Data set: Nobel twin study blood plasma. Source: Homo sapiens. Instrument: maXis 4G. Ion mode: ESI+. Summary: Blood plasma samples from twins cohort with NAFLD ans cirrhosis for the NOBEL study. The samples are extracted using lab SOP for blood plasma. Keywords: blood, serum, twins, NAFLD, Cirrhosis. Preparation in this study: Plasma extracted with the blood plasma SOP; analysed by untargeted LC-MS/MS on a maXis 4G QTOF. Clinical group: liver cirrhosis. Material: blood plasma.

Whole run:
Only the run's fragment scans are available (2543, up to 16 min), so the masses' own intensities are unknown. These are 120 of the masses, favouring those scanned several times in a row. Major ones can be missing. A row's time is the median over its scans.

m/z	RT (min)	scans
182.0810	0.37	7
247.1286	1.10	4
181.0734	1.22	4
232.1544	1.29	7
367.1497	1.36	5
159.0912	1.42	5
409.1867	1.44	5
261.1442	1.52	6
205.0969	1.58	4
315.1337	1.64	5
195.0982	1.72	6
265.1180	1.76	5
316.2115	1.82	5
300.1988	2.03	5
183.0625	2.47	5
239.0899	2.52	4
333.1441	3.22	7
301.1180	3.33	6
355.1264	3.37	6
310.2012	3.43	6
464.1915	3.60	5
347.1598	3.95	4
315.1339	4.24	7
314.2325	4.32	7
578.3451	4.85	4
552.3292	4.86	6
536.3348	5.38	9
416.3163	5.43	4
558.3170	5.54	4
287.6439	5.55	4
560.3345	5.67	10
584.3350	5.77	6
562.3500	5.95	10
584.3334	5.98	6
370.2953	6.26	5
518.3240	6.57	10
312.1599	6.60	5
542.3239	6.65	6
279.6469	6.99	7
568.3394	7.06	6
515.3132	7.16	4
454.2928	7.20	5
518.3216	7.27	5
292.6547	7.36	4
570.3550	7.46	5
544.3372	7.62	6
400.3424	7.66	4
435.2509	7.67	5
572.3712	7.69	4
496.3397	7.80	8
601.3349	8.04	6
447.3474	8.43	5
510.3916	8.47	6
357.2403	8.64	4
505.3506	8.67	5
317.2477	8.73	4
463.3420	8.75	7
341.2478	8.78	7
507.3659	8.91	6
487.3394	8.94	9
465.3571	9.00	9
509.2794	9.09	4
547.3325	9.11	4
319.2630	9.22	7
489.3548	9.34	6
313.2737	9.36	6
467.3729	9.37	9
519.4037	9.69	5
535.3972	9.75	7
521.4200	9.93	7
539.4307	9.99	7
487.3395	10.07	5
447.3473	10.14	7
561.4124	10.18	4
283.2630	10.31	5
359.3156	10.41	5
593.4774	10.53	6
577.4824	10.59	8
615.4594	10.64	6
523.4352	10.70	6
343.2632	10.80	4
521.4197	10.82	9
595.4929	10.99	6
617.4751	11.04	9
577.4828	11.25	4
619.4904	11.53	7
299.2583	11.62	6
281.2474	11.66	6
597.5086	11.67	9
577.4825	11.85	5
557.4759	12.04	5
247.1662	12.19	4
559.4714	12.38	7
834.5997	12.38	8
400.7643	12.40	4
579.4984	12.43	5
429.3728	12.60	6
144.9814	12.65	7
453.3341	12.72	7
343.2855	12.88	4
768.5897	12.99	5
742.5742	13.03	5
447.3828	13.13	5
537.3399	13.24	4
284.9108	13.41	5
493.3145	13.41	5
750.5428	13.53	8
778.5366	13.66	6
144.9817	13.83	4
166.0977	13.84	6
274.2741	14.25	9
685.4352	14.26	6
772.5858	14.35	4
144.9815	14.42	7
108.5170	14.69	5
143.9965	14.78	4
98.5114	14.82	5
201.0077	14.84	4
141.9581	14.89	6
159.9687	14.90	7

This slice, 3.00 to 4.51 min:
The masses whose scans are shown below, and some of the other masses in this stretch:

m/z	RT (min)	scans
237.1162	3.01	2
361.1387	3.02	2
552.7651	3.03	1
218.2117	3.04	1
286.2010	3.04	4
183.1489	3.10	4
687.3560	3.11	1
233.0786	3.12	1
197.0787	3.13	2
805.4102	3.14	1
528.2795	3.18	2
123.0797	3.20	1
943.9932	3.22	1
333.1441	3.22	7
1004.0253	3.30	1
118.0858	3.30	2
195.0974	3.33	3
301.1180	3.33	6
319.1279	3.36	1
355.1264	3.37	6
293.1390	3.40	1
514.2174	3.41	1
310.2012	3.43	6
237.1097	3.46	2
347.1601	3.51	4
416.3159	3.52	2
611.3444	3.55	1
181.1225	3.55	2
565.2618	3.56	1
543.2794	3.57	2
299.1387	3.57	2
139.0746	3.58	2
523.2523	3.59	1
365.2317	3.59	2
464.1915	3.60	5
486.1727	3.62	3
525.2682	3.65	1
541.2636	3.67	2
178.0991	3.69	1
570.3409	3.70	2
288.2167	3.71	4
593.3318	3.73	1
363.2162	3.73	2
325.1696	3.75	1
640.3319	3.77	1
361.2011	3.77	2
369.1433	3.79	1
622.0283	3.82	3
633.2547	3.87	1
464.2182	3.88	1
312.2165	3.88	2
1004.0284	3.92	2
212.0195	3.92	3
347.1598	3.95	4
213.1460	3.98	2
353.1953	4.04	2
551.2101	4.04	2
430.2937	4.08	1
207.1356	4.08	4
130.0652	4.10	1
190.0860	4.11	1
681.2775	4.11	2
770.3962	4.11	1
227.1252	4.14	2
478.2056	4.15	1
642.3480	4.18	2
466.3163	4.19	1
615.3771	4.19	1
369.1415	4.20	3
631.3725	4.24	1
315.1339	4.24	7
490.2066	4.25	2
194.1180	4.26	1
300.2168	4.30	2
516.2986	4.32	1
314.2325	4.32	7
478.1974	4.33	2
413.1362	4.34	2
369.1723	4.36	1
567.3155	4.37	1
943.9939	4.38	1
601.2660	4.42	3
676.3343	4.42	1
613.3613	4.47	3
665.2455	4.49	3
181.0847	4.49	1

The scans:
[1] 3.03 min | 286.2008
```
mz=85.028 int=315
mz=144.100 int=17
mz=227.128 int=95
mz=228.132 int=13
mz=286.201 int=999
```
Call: Composition C15H28NO4+; not identified further. (p = 1.00). Class: Fatty Acyls.
Peak formulas, by exact mass: m/z 85.028 C4H5O2+ | m/z 227.128 C12H19O4+ (C3H9N lost) | m/z 286.201 C15H28NO4+ precursor

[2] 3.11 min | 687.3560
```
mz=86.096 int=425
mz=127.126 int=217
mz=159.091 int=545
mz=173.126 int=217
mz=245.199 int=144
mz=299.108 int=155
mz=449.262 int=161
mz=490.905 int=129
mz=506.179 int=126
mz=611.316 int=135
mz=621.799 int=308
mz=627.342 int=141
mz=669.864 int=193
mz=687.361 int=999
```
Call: Fragments with one fitting formula: 159.091 C10H11N2+, 86.096 C5H12N+.

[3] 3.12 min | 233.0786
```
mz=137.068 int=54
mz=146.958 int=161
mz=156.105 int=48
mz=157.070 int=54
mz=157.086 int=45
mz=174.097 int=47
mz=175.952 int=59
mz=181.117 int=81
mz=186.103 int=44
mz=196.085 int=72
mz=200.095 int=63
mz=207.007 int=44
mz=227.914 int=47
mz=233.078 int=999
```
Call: Ion formula probably C11H14NaO4+. This ion alone may not settle the call.

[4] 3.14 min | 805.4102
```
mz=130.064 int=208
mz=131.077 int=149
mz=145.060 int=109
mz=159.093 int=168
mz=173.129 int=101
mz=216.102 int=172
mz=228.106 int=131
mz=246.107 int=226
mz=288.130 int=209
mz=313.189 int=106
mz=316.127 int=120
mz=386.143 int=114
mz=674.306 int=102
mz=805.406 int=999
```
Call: Fragments with one fitting formula: 145.060 C5H9N2O3+.

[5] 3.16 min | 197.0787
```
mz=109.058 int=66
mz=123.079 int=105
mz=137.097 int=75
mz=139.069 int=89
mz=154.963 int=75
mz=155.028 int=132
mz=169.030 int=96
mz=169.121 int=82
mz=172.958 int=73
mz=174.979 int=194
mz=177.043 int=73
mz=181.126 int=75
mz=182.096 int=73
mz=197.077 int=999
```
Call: Ion formula probably C8H14NaO4+. This ion alone may not settle the call.

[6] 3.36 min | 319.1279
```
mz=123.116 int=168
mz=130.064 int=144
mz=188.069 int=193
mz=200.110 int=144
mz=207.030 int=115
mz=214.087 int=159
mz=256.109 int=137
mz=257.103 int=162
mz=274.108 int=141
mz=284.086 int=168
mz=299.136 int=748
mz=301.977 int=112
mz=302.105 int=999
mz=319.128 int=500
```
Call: Ion formula probably C16H19N2O5+. A better scan would help confirm this.

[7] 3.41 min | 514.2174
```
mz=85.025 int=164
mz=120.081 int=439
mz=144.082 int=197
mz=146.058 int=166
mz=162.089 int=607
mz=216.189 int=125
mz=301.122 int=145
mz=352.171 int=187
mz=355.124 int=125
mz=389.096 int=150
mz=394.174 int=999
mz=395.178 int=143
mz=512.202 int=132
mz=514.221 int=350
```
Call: Ion formula probably C26H32N3O8+. A better scan would help confirm this.

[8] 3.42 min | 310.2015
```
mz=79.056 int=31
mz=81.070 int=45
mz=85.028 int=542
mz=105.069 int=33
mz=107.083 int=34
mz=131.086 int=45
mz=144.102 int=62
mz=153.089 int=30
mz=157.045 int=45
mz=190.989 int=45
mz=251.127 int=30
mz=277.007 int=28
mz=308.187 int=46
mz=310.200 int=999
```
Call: Lipid: CAR 10:3 (C17H27NO4, [M+H]+).
Peak formulas, by exact mass: m/z 81.070 C6H9+ | m/z 85.028 C4H5O2+ | m/z 105.069 C8H9+ | m/z 131.086 C10H11+ | m/z 144.102 C7H14NO2+ | m/z 251.127 C14H19O4+ (C3H9N lost) | m/z 310.200 C17H28NO4+ precursor

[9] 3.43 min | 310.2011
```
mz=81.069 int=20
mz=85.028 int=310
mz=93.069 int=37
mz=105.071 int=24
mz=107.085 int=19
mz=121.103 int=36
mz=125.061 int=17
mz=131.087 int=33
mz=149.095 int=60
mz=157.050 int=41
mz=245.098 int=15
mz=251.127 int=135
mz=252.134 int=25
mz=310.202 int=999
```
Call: Composition C17H28NO4+; not identified further. (p = 1.00). Class: Fatty Acyls.
Peak formulas, by exact mass: m/z 81.069 C6H9+ | m/z 85.028 C4H5O2+ | m/z 93.069 C7H9+ | m/z 107.085 C8H11+ | m/z 149.095 C10H13O+ | m/z 251.127 C14H19O4+ (C3H9N lost) | m/z 310.202 C17H28NO4+ precursor

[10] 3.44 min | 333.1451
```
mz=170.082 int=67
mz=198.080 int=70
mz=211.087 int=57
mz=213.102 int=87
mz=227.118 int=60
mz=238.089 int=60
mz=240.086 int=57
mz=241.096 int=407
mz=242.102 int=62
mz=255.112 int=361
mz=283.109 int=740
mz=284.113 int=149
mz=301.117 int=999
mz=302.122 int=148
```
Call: Likely formula C17H20N2O5 ([M+H]+, ion C17H21N2O5+). (p = 0.94).
Peak formulas, by exact mass: m/z 213.102 C13H13N2O+ | m/z 240.086 C11H14NO5+ (C6H7N lost) | m/z 241.096 C14H13N2O2+ (C3H8O3 lost) | m/z 255.112 C15H15N2O2+ (C2H6O3 lost) | m/z 301.117 C16H17N2O4+ (CH4O lost)

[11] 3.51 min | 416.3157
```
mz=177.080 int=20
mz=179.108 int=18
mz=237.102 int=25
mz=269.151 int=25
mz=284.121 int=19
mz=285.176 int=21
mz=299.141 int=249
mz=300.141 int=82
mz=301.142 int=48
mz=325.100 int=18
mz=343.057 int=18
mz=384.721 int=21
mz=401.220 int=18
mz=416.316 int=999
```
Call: Ion formula probably C26H42NO3+.

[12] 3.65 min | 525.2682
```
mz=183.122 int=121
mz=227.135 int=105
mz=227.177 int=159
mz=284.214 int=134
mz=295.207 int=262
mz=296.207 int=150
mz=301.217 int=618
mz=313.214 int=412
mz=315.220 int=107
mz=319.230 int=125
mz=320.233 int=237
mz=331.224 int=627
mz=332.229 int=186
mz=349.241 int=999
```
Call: Composition C27H41O10+; not identified further. A better scan would help confirm this.

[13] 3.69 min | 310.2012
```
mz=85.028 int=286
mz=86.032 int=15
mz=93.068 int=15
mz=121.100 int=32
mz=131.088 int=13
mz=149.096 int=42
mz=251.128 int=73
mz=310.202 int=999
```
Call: acylcarnitine; CAR 10:3; C17H27NO4; [M+H]+. The chain is known only by its carbons and double bonds.
Peak formulas, by exact mass: m/z 85.028 C4H5O2+ | m/z 121.100 C9H13+ | m/z 149.096 C10H13O+ | m/z 310.202 C17H28NO4+ precursor

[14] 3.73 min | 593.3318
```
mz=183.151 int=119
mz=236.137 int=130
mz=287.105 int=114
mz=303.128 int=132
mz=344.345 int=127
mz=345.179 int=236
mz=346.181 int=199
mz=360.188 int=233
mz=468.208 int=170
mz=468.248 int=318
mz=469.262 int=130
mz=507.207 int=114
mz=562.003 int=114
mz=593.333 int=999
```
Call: Composition C33H45N4O6+; not identified further. A better scan would help confirm this.

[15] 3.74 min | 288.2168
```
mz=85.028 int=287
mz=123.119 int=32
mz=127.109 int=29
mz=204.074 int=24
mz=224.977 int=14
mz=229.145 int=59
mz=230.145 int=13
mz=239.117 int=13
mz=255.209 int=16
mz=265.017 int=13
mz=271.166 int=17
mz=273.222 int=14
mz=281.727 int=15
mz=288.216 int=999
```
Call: Composition C15H30NO4+; not identified further. (p = 1.00). Class: Fatty Acyls.
Peak formulas, by exact mass: m/z 85.028 C4H5O2+ | m/z 288.216 C15H30NO4+ precursor

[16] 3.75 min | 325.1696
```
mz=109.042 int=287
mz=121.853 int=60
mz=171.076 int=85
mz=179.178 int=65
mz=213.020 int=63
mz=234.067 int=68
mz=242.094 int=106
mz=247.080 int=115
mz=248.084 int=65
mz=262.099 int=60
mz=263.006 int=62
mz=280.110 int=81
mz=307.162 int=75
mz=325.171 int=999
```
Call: Ion formula probably C20H22FN2O+. A better scan would help confirm this.

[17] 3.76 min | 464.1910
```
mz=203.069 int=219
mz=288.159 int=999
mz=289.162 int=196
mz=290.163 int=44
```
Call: Likely formula C23H29NO9 ([M+H]+, ion C23H30NO9+). (p = 0.96). Class: Organooxygen compounds.
Peak formulas, by exact mass: m/z 203.069 C12H11O3+ | m/z 288.159 C17H22NO3+
Structure candidates for C23H29NO9 [M+H]+, most likely first: COc1cc(C=CC=CC(=O)N2CCCCC2)ccc1OC1OC(C(=O)O)C(O)C(O)C1O (in silico) 20% | something else 80%

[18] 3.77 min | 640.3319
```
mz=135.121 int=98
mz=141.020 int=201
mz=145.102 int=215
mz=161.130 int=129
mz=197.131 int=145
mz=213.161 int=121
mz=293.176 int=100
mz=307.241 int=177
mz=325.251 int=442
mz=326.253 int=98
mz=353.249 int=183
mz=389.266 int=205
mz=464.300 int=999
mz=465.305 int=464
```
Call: Ion formula probably C32H50NO12+. (p = 0.59).
Peak formulas, by exact mass: m/z 197.131 C15H17+ | m/z 293.176 C20H23NO+• | m/z 307.241 C23H31+ | m/z 325.251 C23H33O+ | m/z 389.266 C24H37O4+ | m/z 464.300 C26H42NO6+

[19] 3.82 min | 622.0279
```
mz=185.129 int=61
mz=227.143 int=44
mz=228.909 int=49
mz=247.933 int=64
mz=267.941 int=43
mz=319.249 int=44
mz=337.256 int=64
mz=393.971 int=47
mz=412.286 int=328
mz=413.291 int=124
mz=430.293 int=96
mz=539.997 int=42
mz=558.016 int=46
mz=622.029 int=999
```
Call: Not annotated.

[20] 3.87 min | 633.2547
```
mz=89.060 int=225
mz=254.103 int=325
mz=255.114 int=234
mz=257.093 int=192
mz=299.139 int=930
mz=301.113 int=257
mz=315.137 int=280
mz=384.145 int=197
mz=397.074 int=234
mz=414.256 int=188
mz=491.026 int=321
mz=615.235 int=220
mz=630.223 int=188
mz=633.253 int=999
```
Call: Ion formula probably C33H37N4O9+. This spectrum alone may not be enough to confirm it. (p = 0.60).
Peak formulas, by exact mass: m/z 257.093 C17H11N3+• | m/z 299.139 C17H19N2O3+ | m/z 301.113 C11H17N4O6+ | m/z 384.145 C24H20N2O3+• | m/z 633.253 C33H37N4O9+ precursor

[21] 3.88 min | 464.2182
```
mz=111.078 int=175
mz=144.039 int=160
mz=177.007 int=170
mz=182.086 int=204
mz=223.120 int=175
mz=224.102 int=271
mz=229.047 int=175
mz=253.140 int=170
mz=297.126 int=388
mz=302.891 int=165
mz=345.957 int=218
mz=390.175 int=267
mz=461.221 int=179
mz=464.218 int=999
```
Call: Ion formula probably C26H30N3O5+. A better scan would help confirm this.

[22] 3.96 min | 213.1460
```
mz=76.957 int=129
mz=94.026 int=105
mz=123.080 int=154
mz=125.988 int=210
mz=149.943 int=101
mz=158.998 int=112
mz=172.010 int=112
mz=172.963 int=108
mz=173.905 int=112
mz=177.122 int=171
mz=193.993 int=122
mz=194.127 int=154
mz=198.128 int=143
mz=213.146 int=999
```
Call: No confident match or formula.

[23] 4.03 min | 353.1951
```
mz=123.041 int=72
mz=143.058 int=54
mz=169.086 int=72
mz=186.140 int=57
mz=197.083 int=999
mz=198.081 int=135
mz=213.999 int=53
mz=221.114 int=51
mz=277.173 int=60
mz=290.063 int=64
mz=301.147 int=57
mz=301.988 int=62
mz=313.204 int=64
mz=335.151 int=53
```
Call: Ion formula probably C19H29O6+. A better scan would help confirm this.

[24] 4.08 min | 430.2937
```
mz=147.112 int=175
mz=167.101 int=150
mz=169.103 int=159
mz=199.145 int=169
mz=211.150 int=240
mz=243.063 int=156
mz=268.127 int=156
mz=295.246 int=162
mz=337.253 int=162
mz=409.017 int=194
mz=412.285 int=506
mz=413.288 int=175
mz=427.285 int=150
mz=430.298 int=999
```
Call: Fragments with one fitting formula: 147.112 C6H15N2O2+.

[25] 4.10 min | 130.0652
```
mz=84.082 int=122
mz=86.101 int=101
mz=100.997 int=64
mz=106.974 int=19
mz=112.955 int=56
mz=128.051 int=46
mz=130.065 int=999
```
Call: Ion formula probably C9H8N+. A better scan would help confirm this.

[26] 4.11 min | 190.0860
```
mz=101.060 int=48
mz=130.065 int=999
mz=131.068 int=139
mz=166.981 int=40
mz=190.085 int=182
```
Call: Likely formula C11H11NO2 ([M+H]+, ion C11H12NO2+). (p = 0.95).
Peak formulas, by exact mass: m/z 101.060 C5H9O2+ (C6H3N lost) | m/z 130.065 C9H8N+ (C2H4O2 lost) | m/z 190.085 C11H12NO2+ precursor

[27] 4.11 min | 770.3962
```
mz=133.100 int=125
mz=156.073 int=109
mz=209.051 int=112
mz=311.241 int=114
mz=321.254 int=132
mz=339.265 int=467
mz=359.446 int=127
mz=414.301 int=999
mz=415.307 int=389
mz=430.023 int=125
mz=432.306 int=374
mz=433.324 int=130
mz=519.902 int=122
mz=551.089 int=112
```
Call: Ion formula probably C38H60NO15+.

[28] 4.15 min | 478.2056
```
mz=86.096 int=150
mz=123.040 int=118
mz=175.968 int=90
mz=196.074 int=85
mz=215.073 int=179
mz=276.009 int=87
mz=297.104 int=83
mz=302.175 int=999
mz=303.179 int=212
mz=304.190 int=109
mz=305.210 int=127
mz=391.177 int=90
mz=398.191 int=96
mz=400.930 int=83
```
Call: Ion formula probably C24H32NO9+. A better scan would help confirm this.

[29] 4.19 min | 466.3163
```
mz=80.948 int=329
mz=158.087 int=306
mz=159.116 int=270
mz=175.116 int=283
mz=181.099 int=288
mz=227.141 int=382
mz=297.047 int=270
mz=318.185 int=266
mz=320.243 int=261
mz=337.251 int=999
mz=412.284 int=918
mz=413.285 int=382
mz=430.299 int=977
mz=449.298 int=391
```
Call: [M+H]+ of C26H43NO6; a weak lead is glycocholic acid, CC(CCC(=O)NCC(=O)O)C1CCC2C3C(O)CC4CC(O)CCC4(C)C3CC(O)C12C or something close to it. Some main peaks are unassigned, so the spectrum may be mixed.

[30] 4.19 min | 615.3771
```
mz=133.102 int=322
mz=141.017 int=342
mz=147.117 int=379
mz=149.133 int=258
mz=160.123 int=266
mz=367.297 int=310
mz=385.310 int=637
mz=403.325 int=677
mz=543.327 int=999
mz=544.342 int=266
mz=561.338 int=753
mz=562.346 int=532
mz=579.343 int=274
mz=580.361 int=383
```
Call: Fragments with one fitting formula: 149.133 C11H17+, 147.117 C11H15+.

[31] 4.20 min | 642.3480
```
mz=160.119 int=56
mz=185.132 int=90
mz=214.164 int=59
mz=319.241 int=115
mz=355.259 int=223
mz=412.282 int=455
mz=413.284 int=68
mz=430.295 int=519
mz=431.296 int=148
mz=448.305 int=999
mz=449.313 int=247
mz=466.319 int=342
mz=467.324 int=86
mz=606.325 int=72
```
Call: Likely formula C32H51NO12 ([M+H]+, ion C32H52NO12+). (p = 0.95). Class: Steroids and steroid derivatives.
Peak formulas, by exact mass: m/z 185.132 C14H17+ | m/z 319.241 C24H31+ | m/z 412.282 C26H38NO3+ | m/z 430.295 C26H40NO4+ | m/z 448.305 C26H42NO5+ | m/z 449.313 C26H43NO5+• | m/z 606.325 C32H48NO10+ (2 H2O lost)
Structure candidates for C32H51NO12 [M+H]+, most likely first: CC(CCC(=O)NCC(=O)O)C1CCC2C3C(O)CC4CC(OC5OC(C(=O)O)C(O)C(O)C5O)CCC4(C)C3CC(O)C12C 38% | CC(CCC(=O)NCC(=O)O)C1CCC2C3CCC4CC(OC5OC(C(=O)O)C(O)C(O)C5O)CC(O)C4(C)C3CC(O)C12C 5% | something else 57%

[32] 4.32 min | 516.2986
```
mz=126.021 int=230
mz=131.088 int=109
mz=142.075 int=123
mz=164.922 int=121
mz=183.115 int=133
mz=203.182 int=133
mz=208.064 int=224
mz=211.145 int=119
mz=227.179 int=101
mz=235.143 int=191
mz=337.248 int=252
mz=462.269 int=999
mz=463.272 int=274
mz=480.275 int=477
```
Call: Composition C26H46NO7S+; not identified further.

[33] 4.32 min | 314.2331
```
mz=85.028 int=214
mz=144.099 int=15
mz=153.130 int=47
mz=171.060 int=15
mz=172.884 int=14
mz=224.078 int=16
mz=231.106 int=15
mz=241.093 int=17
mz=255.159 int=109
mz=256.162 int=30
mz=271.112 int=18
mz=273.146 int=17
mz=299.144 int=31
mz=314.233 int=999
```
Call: Composition C17H32NO4+; not identified further. (p = 0.99). Class: Fatty Acyls.
Peak formulas, by exact mass: m/z 85.028 C4H5O2+ | m/z 255.159 C14H23O4+ (C3H9N lost) | m/z 314.233 C17H32NO4+ precursor

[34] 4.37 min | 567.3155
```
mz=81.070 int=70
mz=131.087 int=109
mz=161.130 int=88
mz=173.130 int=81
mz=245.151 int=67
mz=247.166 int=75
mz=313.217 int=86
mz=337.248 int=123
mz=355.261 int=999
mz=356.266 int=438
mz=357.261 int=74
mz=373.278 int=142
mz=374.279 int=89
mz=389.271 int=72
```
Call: Likely formula C30H46O10 ([M+H]+, ion C30H47O10+). (p = 0.83). Class: Steroids and steroid derivatives.
Peak formulas, by exact mass: m/z 81.070 C6H9+ | m/z 355.261 C24H35O2+ | m/z 357.261 C20H37O5+

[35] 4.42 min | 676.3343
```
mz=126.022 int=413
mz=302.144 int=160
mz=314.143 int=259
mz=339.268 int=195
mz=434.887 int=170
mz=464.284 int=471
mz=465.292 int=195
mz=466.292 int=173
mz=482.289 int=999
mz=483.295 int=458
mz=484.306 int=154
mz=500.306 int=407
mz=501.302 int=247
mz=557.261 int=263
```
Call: Ion formula probably C32H54NO12S+. (p = 0.58).
Peak formulas, by exact mass: m/z 126.022 C2H8NO3S+ | m/z 302.144 C10H24NO9+ | m/z 314.143 C11H24NO9+ | m/z 339.268 C24H35O+ | m/z 464.284 C22H42NO9+ | m/z 466.292 C29H40NO4+ | m/z 482.289 C29H40NO5+ | m/z 500.306 C22H46NO11+ | m/z 557.261 C24H45O12S+
Structure candidates for C32H53NO12S [M+H]+, most likely first: CC(CCC(=O)NCCS(=O)(=O)O)C1CCC2C3CCC4CC(OC5OC(C(=O)O)C(O)C(O)C5O)CCC4(C)C3CC(O)C12C 14% | CC(CCC(=O)NCCS(=O)(=O)O)C1CCC2C3CC(O)C4CC(OC5OC(C(=O)O)C(O)C(O)C5O)CCC4(C)C3CCC12C 4% | something else 82%

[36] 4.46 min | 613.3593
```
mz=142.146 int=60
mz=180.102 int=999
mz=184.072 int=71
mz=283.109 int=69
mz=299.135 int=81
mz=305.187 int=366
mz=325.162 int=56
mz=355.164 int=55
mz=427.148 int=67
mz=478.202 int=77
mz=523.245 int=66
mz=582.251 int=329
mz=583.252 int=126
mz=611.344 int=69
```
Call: Ion formula probably C33H49N4O7+. (p = 0.57). Class: Tetrapyrroles and derivatives.
Peak formulas, by exact mass: m/z 180.102 C10H14NO2+ | m/z 184.072 C7H10N3O3+ | m/z 305.187 C20H23N3+• | m/z 325.162 C17H25O6+ | m/z 355.164 C20H23N2O4+ | m/z 427.148 C22H23N2O7+

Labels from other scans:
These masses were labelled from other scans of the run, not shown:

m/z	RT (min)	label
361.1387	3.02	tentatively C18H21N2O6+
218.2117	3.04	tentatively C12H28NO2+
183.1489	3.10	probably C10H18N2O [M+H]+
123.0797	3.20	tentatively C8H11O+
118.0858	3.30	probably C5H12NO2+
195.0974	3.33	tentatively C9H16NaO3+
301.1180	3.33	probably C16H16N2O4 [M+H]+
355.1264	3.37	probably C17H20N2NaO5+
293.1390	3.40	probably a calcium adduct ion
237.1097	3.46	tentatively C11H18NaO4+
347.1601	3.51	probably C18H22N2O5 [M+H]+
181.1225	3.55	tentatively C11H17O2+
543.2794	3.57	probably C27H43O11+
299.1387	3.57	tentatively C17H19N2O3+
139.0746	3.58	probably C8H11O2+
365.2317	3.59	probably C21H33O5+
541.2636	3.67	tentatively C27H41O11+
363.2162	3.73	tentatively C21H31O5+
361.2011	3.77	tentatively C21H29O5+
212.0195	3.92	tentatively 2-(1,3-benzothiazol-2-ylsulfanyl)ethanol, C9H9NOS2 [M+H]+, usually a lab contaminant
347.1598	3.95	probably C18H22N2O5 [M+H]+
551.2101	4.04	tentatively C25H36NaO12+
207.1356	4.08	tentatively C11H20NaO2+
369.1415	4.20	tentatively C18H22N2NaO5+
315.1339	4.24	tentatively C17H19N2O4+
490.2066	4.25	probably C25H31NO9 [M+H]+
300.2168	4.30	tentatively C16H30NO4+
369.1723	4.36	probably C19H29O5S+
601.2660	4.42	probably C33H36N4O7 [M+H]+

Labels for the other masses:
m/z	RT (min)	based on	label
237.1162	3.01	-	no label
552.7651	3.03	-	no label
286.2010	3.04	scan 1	C15H28NO4+
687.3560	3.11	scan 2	no label
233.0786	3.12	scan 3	tentatively C11H14NaO4+
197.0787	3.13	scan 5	tentatively C8H14NaO4+
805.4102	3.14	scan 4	no label
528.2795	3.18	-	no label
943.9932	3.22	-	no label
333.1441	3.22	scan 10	probably C17H20N2O5 [M+H]+
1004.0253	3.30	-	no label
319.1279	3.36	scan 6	tentatively C16H19N2O5+
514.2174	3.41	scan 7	tentatively C26H32N3O8+
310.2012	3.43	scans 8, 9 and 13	CAR 10:3, C17H27NO4 [M+H]+
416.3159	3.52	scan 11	tentatively C26H42NO3+
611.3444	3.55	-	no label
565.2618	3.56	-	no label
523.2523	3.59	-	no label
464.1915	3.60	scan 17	probably C23H29NO9 [M+H]+
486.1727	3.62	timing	probably [M+Na]+ of the molecule that gives 464.1915 (C23H29NO9)
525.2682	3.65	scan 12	probably C27H41O10+
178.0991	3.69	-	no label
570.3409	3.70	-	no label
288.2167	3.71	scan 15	C15H30NO4+
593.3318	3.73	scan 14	probably C33H45N4O6+
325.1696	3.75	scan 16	tentatively C20H22FN2O+
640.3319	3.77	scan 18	tentatively C32H50NO12+
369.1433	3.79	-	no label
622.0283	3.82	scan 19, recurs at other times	no label (perhaps background, or a peak's tail)
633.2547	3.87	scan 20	tentatively C33H37N4O9+
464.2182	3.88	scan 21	tentatively C26H30N3O5+
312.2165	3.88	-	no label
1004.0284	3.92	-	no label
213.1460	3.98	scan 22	no label
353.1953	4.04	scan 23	tentatively C19H29O6+
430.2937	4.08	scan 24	no label
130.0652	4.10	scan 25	tentatively C9H8N+
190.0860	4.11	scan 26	probably C11H11NO2 [M+H]+
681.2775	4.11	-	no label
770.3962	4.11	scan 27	tentatively C38H60NO15+
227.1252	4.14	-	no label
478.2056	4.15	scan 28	tentatively C24H32NO9+
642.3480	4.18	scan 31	probably C32H51NO12 [M+H]+
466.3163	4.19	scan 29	tentatively glycocholic acid or an isomer, C26H43NO6 [M+H]+ (the spectrum may be mixed)
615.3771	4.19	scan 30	no label
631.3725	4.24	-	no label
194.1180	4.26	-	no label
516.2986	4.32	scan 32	probably C26H46NO7S+
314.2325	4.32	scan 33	C17H32NO4+
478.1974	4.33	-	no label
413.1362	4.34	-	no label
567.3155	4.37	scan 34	probably C30H46O10 [M+H]+
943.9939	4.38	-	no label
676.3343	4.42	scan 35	tentatively C32H54NO12S+
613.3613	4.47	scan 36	tentatively C33H49N4O7+
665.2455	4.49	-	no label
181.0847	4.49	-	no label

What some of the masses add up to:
- At 3.60 min, 2 masses probably come from one molecule, C23H29NO9: 464.1915 [M+H]+ and 486.1727 [M+Na]+.